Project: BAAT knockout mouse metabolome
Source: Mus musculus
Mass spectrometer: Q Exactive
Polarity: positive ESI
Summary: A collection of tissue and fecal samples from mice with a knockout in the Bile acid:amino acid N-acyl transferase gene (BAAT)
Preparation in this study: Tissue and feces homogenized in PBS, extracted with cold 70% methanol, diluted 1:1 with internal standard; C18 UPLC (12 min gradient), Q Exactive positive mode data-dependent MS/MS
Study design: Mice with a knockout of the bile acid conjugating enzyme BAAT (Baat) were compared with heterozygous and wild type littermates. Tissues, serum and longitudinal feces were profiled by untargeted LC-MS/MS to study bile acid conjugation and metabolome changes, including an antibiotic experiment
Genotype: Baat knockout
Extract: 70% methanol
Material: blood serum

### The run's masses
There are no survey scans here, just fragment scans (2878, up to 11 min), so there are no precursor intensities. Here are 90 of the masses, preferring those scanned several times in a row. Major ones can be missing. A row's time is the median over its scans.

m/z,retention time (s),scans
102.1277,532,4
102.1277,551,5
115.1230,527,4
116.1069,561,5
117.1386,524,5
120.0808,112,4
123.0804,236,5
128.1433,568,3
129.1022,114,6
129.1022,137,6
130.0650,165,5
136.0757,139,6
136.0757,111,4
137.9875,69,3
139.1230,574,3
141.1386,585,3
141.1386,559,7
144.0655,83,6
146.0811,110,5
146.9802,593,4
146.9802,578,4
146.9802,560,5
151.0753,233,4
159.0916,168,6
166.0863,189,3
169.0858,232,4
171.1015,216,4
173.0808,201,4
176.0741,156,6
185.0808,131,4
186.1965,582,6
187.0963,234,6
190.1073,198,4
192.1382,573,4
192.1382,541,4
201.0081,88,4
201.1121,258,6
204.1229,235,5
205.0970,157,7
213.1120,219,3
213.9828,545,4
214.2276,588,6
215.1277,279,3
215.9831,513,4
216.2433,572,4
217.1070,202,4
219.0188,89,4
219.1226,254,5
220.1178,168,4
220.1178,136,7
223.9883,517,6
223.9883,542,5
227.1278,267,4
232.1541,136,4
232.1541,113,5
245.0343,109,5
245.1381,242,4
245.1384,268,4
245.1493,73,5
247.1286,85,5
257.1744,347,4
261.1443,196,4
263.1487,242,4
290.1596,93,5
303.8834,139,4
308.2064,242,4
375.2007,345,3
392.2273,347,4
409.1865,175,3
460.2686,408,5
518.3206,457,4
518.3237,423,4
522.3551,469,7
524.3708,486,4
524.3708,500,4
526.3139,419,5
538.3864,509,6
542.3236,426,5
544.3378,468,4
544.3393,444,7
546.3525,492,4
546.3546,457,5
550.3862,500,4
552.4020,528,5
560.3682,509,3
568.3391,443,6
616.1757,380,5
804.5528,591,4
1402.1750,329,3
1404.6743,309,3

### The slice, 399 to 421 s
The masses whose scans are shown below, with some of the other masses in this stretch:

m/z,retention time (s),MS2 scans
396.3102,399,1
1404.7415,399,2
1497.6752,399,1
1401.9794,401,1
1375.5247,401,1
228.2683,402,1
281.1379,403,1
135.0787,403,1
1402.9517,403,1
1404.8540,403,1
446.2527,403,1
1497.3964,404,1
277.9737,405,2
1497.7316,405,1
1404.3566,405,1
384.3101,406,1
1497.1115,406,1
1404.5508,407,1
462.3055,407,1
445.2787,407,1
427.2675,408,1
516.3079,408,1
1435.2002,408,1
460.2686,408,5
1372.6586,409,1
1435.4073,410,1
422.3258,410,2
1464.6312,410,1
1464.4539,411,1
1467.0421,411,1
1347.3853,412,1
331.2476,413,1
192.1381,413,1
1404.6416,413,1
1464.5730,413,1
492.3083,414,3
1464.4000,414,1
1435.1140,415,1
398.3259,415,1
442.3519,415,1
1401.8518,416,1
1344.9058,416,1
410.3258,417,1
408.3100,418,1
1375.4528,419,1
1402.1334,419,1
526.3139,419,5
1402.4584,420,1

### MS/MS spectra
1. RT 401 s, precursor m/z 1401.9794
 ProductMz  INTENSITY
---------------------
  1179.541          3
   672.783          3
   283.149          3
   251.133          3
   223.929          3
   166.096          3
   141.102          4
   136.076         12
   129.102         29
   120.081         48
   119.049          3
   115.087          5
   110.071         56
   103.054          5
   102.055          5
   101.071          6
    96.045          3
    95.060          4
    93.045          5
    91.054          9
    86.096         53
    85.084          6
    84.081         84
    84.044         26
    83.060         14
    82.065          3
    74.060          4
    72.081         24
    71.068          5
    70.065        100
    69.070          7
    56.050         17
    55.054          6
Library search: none. No formula scored well. By mass alone: 136.076 C8H10NO+, 129.102 C6H13N2O+, 120.081 C8H10N+, 110.071 C5H8N3+, 103.054 C8H7+, 101.071 C4H9N2O+, 93.045 C5H5N2+, 91.054 C7H7+, 86.096 C5H12N+, 84.081 C5H10N+, 84.044 C4H6NO+, 83.060 C4H7N2+, 72.081 C4H10N+, 70.065 C4H8N+, 69.070 C5H9+, 56.050 C3H6N+, 55.054 C4H7+.

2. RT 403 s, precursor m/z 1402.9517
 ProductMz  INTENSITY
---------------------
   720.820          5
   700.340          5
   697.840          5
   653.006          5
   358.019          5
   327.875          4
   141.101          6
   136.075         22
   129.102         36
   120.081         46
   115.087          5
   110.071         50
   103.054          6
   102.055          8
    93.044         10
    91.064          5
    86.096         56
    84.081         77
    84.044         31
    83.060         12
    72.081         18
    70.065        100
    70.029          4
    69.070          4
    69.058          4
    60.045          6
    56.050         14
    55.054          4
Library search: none. No formula scored well. By mass alone: 136.075 C8H10NO+, 129.102 C6H13N2O+, 120.081 C8H10N+, 110.071 C5H8N3+, 103.054 C8H7+, 102.055 C4H8NO2+, 93.044 C5H5N2+, 86.096 C5H12N+, 84.081 C5H10N+, 84.044 C4H6NO+, 83.060 C4H7N2+, 72.081 C4H10N+, 70.065 C4H8N+, 60.045 C2H6NO+, 56.050 C3H6N+.

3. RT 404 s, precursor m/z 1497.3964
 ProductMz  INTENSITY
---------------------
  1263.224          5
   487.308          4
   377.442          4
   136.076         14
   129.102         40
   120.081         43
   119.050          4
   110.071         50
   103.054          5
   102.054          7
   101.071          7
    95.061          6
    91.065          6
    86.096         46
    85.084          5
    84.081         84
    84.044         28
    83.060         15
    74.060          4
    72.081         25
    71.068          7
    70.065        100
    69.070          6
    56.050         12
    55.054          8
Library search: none. No formula scored well. By mass alone: 136.076 C8H10NO+, 129.102 C6H13N2O+, 120.081 C8H10N+, 110.071 C5H8N3+, 102.054 C4H8NO2+, 101.071 C4H9N2O+, 95.061 C5H7N2+, 86.096 C5H12N+, 84.081 C5H10N+, 84.044 C4H6NO+, 83.060 C4H7N2+, 72.081 C4H10N+, 70.065 C4H8N+, 69.070 C5H9+, 56.050 C3H6N+, 55.054 C4H7+.

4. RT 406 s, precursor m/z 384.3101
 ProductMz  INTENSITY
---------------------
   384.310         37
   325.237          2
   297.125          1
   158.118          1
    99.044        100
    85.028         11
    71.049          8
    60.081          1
Composition C22H42NO4+; not identified further. This scan alone may not settle the call. (p = 0.95).
Assigned peaks: 384.310 = C22H42NO4+ (precursor) | 99.044 = C5H7O2+ | 85.028 = C4H5O2+ | 71.049 = C4H7O+

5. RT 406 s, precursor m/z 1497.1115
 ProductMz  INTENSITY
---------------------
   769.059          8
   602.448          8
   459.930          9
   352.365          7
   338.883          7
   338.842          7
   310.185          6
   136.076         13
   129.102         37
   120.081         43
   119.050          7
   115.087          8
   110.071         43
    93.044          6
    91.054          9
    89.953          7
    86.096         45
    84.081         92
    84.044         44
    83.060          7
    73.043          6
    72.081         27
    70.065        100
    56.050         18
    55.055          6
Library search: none. No formula scored well. By mass alone: 136.076 C8H10NO+, 129.102 C6H13N2O+, 120.081 C8H10N+, 115.087 C5H11N2O+, 110.071 C5H8N3+, 93.044 C5H5N2+, 91.054 C7H7+, 86.096 C5H12N+, 84.081 C5H10N+, 84.044 C4H6NO+, 83.060 C4H7N2+, 72.081 C4H10N+, 70.065 C4H8N+, 56.050 C3H6N+, 55.055 C4H7+.

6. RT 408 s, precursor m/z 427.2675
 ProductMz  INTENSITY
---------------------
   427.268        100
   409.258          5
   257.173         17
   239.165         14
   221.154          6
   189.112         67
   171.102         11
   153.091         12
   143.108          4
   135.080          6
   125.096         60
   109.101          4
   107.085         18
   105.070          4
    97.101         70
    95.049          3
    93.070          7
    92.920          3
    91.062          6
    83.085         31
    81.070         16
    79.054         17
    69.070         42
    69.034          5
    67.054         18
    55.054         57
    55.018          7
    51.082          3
Tentative composition C23H39O7+. (p = 0.51).
Assigned peaks: 427.268 = C23H39O7+ (precursor) | 409.258 = C23H37O6+ | 239.165 = C14H23O3+ | 221.154 = C14H21O2+ | 189.112 = C9H17O4+ | 171.102 = C9H15O3+ | 153.091 = C9H13O2+ | 135.080 = C9H11O+ | 125.096 = C8H13O+ | 109.101 = C8H13+ | 107.085 = C8H11+ | 105.070 = C8H9+ | 97.101 = C7H13+ | 95.049 = C6H7O+ | 93.070 = C7H9+ | 83.085 = C6H11+ | 81.070 = C6H9+ | 79.054 = C6H7+ | 69.070 = C5H9+ | 69.034 = C4H5O+ | 67.054 = C5H7+ | 55.054 = C4H7+ | 55.018 = C3H3O+

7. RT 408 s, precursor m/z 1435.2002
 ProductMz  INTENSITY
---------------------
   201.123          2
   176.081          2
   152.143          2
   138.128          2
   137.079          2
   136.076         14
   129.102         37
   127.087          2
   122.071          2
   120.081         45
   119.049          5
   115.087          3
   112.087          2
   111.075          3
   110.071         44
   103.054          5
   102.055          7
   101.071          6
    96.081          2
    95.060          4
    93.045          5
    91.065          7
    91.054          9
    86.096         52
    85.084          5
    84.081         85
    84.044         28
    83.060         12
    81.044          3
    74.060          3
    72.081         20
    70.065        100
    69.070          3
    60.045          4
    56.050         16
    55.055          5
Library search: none. No formula scored well. By mass alone: 136.076 C8H10NO+, 129.102 C6H13N2O+, 120.081 C8H10N+, 110.071 C5H8N3+, 102.055 C4H8NO2+, 101.071 C4H9N2O+, 93.045 C5H5N2+, 91.054 C7H7+, 86.096 C5H12N+, 84.081 C5H10N+, 84.044 C4H6NO+, 83.060 C4H7N2+, 72.081 C4H10N+, 70.065 C4H8N+, 56.050 C3H6N+.

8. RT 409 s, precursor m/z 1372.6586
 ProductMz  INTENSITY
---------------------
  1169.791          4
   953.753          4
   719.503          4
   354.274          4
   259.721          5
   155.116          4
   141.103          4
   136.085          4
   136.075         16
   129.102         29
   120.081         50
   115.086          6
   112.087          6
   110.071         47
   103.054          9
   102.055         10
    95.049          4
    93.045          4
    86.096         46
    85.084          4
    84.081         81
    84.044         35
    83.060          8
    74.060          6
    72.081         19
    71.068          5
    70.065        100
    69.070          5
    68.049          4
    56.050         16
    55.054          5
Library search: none. No formula scored well. By mass alone: 136.075 C8H10NO+, 129.102 C6H13N2O+, 120.081 C8H10N+, 115.086 C5H11N2O+, 112.087 C5H10N3+, 110.071 C5H8N3+, 103.054 C8H7+, 102.055 C4H8NO2+, 86.096 C5H12N+, 84.081 C5H10N+, 84.044 C4H6NO+, 83.060 C4H7N2+, 74.060 C3H8NO+, 72.081 C4H10N+, 70.065 C4H8N+, 69.070 C5H9+, 56.050 C3H6N+.

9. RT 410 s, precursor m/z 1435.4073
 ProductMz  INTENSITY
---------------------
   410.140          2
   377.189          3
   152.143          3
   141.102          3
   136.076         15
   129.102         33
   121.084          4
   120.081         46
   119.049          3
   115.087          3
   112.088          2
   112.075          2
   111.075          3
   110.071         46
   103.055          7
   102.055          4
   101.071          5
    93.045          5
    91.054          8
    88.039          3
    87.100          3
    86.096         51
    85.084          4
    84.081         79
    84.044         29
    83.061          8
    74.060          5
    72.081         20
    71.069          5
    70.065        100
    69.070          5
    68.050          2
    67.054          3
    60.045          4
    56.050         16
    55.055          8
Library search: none. No formula scored well. By mass alone: 136.076 C8H10NO+, 129.102 C6H13N2O+, 120.081 C8H10N+, 110.071 C5H8N3+, 103.055 C8H7+, 101.071 C4H9N2O+, 93.045 C5H5N2+, 91.054 C7H7+, 86.096 C5H12N+, 84.081 C5H10N+, 84.044 C4H6NO+, 83.061 C4H7N2+, 74.060 C3H8NO+, 72.081 C4H10N+, 70.065 C4H8N+, 69.070 C5H9+, 56.050 C3H6N+, 55.055 C4H7+.

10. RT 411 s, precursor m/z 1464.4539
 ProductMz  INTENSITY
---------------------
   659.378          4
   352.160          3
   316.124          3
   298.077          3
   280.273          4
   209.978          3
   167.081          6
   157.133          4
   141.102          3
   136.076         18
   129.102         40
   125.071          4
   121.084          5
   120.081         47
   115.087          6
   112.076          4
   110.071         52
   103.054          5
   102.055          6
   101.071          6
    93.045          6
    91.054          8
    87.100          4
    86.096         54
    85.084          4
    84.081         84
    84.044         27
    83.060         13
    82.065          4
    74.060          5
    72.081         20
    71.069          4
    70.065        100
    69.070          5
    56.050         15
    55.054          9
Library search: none. No formula scored well. By mass alone: 167.081 C8H11N2O2+, 136.076 C8H10NO+, 129.102 C6H13N2O+, 120.081 C8H10N+, 115.087 C5H11N2O+, 110.071 C5H8N3+, 102.055 C4H8NO2+, 101.071 C4H9N2O+, 93.045 C5H5N2+, 91.054 C7H7+, 86.096 C5H12N+, 84.081 C5H10N+, 84.044 C4H6NO+, 83.060 C4H7N2+, 74.060 C3H8NO+, 72.081 C4H10N+, 70.065 C4H8N+, 69.070 C5H9+, 56.050 C3H6N+, 55.054 C4H7+.

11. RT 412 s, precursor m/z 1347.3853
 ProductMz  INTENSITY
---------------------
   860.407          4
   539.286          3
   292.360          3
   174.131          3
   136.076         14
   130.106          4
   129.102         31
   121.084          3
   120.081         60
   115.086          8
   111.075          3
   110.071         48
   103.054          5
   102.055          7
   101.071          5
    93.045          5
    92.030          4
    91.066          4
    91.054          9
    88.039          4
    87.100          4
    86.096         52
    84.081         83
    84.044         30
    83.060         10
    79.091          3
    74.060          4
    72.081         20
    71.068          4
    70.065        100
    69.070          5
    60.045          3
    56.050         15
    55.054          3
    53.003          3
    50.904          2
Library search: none. No formula scored well. By mass alone: 136.076 C8H10NO+, 129.102 C6H13N2O+, 120.081 C8H10N+, 115.086 C5H11N2O+, 110.071 C5H8N3+, 102.055 C4H8NO2+, 101.071 C4H9N2O+, 93.045 C5H5N2+, 91.054 C7H7+, 86.096 C5H12N+, 84.081 C5H10N+, 84.044 C4H6NO+, 83.060 C4H7N2+, 72.081 C4H10N+, 70.065 C4H8N+, 56.050 C3H6N+.

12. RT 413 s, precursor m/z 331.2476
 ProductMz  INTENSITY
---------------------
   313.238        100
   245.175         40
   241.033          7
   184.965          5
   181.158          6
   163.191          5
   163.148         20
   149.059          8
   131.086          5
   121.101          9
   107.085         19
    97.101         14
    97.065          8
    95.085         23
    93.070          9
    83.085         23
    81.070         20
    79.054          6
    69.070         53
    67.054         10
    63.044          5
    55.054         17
C18H35O5+; most likely C18H34O5 as [M+H]+. No structure assigned. (p = 0.99).
Assigned peaks: 313.238 = C18H33O4+ | 245.175 = C13H25O4+ | 181.158 = C12H21O+ | 163.148 = C12H19+ | 149.059 = C9H9O2+ | 131.086 = C10H11+ | 121.101 = C9H13+ | 107.085 = C8H11+ | 97.101 = C7H13+ | 97.065 = C6H9O+ | 95.085 = C7H11+ | 93.070 = C7H9+ | 83.085 = C6H11+ | 81.070 = C6H9+ | 79.054 = C6H7+ | 69.070 = C5H9+ | 67.054 = C5H7+ | 63.044 = C2H7O2+ | 55.054 = C4H7+
Candidates for C18H34O5 [M+H]+, with the chance of each: CC(C)(CO)COC(=O)CCCCCCCCCCCC(=O)O (in silico) (0.19) | 12-(6-hydroxyhexanoyloxy)dodecanoic acid, O=C(O)CCCCCCCCCCCOC(=O)CCCCCO (0.05) | 13-(5-hydroxypentoxy)-13-oxotridecanoic acid, O=C(O)CCCCCCCCCCCC(=O)OCCCCCO (0.04) | other (0.72)

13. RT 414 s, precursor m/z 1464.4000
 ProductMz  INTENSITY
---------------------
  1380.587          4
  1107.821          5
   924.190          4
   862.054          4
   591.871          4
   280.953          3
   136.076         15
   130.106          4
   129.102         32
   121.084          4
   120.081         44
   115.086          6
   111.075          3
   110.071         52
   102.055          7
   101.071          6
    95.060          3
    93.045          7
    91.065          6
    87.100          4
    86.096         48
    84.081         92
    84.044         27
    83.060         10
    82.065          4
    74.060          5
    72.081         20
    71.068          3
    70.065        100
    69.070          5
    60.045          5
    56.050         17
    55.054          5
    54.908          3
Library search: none. No formula scored well. By mass alone: 136.076 C8H10NO+, 129.102 C6H13N2O+, 120.081 C8H10N+, 115.086 C5H11N2O+, 110.071 C5H8N3+, 102.055 C4H8NO2+, 101.071 C4H9N2O+, 93.045 C5H5N2+, 86.096 C5H12N+, 84.081 C5H10N+, 84.044 C4H6NO+, 83.060 C4H7N2+, 74.060 C3H8NO+, 72.081 C4H10N+, 70.065 C4H8N+, 56.050 C3H6N+, 55.054 C4H7+.

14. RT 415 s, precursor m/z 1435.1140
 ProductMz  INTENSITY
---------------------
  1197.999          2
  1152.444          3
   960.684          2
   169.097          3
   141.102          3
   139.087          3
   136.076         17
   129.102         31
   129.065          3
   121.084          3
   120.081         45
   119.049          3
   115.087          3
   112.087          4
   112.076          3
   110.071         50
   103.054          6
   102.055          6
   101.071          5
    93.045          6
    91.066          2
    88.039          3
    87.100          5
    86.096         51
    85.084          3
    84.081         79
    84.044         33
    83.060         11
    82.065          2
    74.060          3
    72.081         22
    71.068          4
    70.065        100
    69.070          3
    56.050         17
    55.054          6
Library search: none. No formula scored well. By mass alone: 136.076 C8H10NO+, 129.102 C6H13N2O+, 120.081 C8H10N+, 110.071 C5H8N3+, 103.054 C8H7+, 102.055 C4H8NO2+, 93.045 C5H5N2+, 86.096 C5H12N+, 84.081 C5H10N+, 84.044 C4H6NO+, 83.060 C4H7N2+, 72.081 C4H10N+, 70.065 C4H8N+, 56.050 C3H6N+, 55.054 C4H7+.

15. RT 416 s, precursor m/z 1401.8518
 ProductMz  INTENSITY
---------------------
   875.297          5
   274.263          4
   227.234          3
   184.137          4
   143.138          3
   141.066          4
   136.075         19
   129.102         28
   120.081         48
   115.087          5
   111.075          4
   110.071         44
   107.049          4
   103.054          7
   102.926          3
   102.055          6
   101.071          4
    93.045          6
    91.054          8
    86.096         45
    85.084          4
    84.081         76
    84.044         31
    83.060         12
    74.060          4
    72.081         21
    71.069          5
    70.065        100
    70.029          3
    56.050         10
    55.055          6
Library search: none. No formula scored well. By mass alone: 136.075 C8H10NO+, 129.102 C6H13N2O+, 120.081 C8H10N+, 115.087 C5H11N2O+, 110.071 C5H8N3+, 103.054 C8H7+, 102.055 C4H8NO2+, 93.045 C5H5N2+, 91.054 C7H7+, 86.096 C5H12N+, 84.081 C5H10N+, 84.044 C4H6NO+, 83.060 C4H7N2+, 72.081 C4H10N+, 70.065 C4H8N+, 56.050 C3H6N+, 55.055 C4H7+.

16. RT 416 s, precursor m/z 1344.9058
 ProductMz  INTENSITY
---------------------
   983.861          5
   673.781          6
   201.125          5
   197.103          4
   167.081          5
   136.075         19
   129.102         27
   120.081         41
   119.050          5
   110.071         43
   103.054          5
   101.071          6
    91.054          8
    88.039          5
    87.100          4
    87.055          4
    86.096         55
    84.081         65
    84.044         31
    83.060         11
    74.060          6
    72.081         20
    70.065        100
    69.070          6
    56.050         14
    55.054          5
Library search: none. No formula scored well. By mass alone: 136.075 C8H10NO+, 129.102 C6H13N2O+, 120.081 C8H10N+, 110.071 C5H8N3+, 103.054 C8H7+, 101.071 C4H9N2O+, 91.054 C7H7+, 86.096 C5H12N+, 84.081 C5H10N+, 84.044 C4H6NO+, 83.060 C4H7N2+, 74.060 C3H8NO+, 72.081 C4H10N+, 70.065 C4H8N+, 69.070 C5H9+, 56.050 C3H6N+, 55.054 C4H7+.

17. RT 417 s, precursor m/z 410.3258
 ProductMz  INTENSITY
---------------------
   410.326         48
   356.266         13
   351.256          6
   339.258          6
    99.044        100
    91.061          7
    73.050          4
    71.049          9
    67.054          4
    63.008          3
Composition C24H44NO4+; not identified further. (p = 0.93).
Assigned peaks: 410.326 = C24H44NO4+ (precursor) | 99.044 = C5H7O2+ | 71.049 = C4H7O+

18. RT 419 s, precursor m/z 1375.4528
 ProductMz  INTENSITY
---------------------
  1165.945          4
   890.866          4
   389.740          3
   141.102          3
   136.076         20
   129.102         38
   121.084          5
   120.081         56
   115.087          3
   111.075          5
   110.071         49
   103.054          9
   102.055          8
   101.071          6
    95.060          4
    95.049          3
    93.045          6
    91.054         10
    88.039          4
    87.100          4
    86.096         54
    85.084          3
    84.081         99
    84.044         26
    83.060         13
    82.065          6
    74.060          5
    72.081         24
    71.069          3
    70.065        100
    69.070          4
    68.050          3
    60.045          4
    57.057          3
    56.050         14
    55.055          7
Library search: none. No formula scored well. By mass alone: 136.076 C8H10NO+, 129.102 C6H13N2O+, 120.081 C8H10N+, 110.071 C5H8N3+, 103.054 C8H7+, 102.055 C4H8NO2+, 101.071 C4H9N2O+, 93.045 C5H5N2+, 91.054 C7H7+, 86.096 C5H12N+, 84.081 C5H10N+, 84.044 C4H6NO+, 83.060 C4H7N2+, 82.065 C5H8N+, 72.081 C4H10N+, 70.065 C4H8N+, 56.050 C3H6N+, 55.055 C4H7+.

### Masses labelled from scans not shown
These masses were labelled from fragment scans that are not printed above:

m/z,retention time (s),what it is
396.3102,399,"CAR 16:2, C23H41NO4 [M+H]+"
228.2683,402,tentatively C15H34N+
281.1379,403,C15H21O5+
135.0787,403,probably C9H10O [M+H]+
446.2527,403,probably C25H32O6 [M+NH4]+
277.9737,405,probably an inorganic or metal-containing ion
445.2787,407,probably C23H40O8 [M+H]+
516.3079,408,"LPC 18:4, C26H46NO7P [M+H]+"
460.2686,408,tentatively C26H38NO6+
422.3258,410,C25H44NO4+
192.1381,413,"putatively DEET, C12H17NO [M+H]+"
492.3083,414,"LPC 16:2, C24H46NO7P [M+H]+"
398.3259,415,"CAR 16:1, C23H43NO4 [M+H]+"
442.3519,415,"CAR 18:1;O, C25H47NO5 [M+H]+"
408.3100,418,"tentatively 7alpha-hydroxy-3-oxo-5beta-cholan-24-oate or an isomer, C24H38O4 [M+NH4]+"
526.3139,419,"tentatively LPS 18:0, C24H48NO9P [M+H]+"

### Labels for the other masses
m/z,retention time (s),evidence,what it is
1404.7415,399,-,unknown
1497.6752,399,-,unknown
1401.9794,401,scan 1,unknown
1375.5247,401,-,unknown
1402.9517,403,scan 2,unknown
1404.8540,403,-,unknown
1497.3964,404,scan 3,unknown
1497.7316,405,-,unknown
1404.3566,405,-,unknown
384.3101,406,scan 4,probably C22H42NO4+
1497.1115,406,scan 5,unknown
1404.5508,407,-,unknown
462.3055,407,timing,probably [M+NH4]+ of the molecule that gives 445.2787 (C23H40O8)
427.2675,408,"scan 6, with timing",probably [M+H-H2O]+ of the molecule that gives 445.2787 (C23H40O8)
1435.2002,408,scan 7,unknown
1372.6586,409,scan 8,unknown
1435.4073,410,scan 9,unknown
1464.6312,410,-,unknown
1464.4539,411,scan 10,unknown
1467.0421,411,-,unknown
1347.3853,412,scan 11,unknown
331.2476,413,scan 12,probably C18H34O5 [M+H]+
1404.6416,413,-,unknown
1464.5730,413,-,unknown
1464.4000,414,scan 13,unknown
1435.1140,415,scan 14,unknown
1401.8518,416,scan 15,unknown
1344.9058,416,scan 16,unknown
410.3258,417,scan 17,C24H44NO4+
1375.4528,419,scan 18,unknown
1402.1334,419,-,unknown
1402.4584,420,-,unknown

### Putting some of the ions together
- At 407 s, 3 masses probably come from one molecule, C23H40O8: 445.2787 [M+H]+, 462.3055 [M+NH4]+ and 427.2675 [M+H-H2O]+.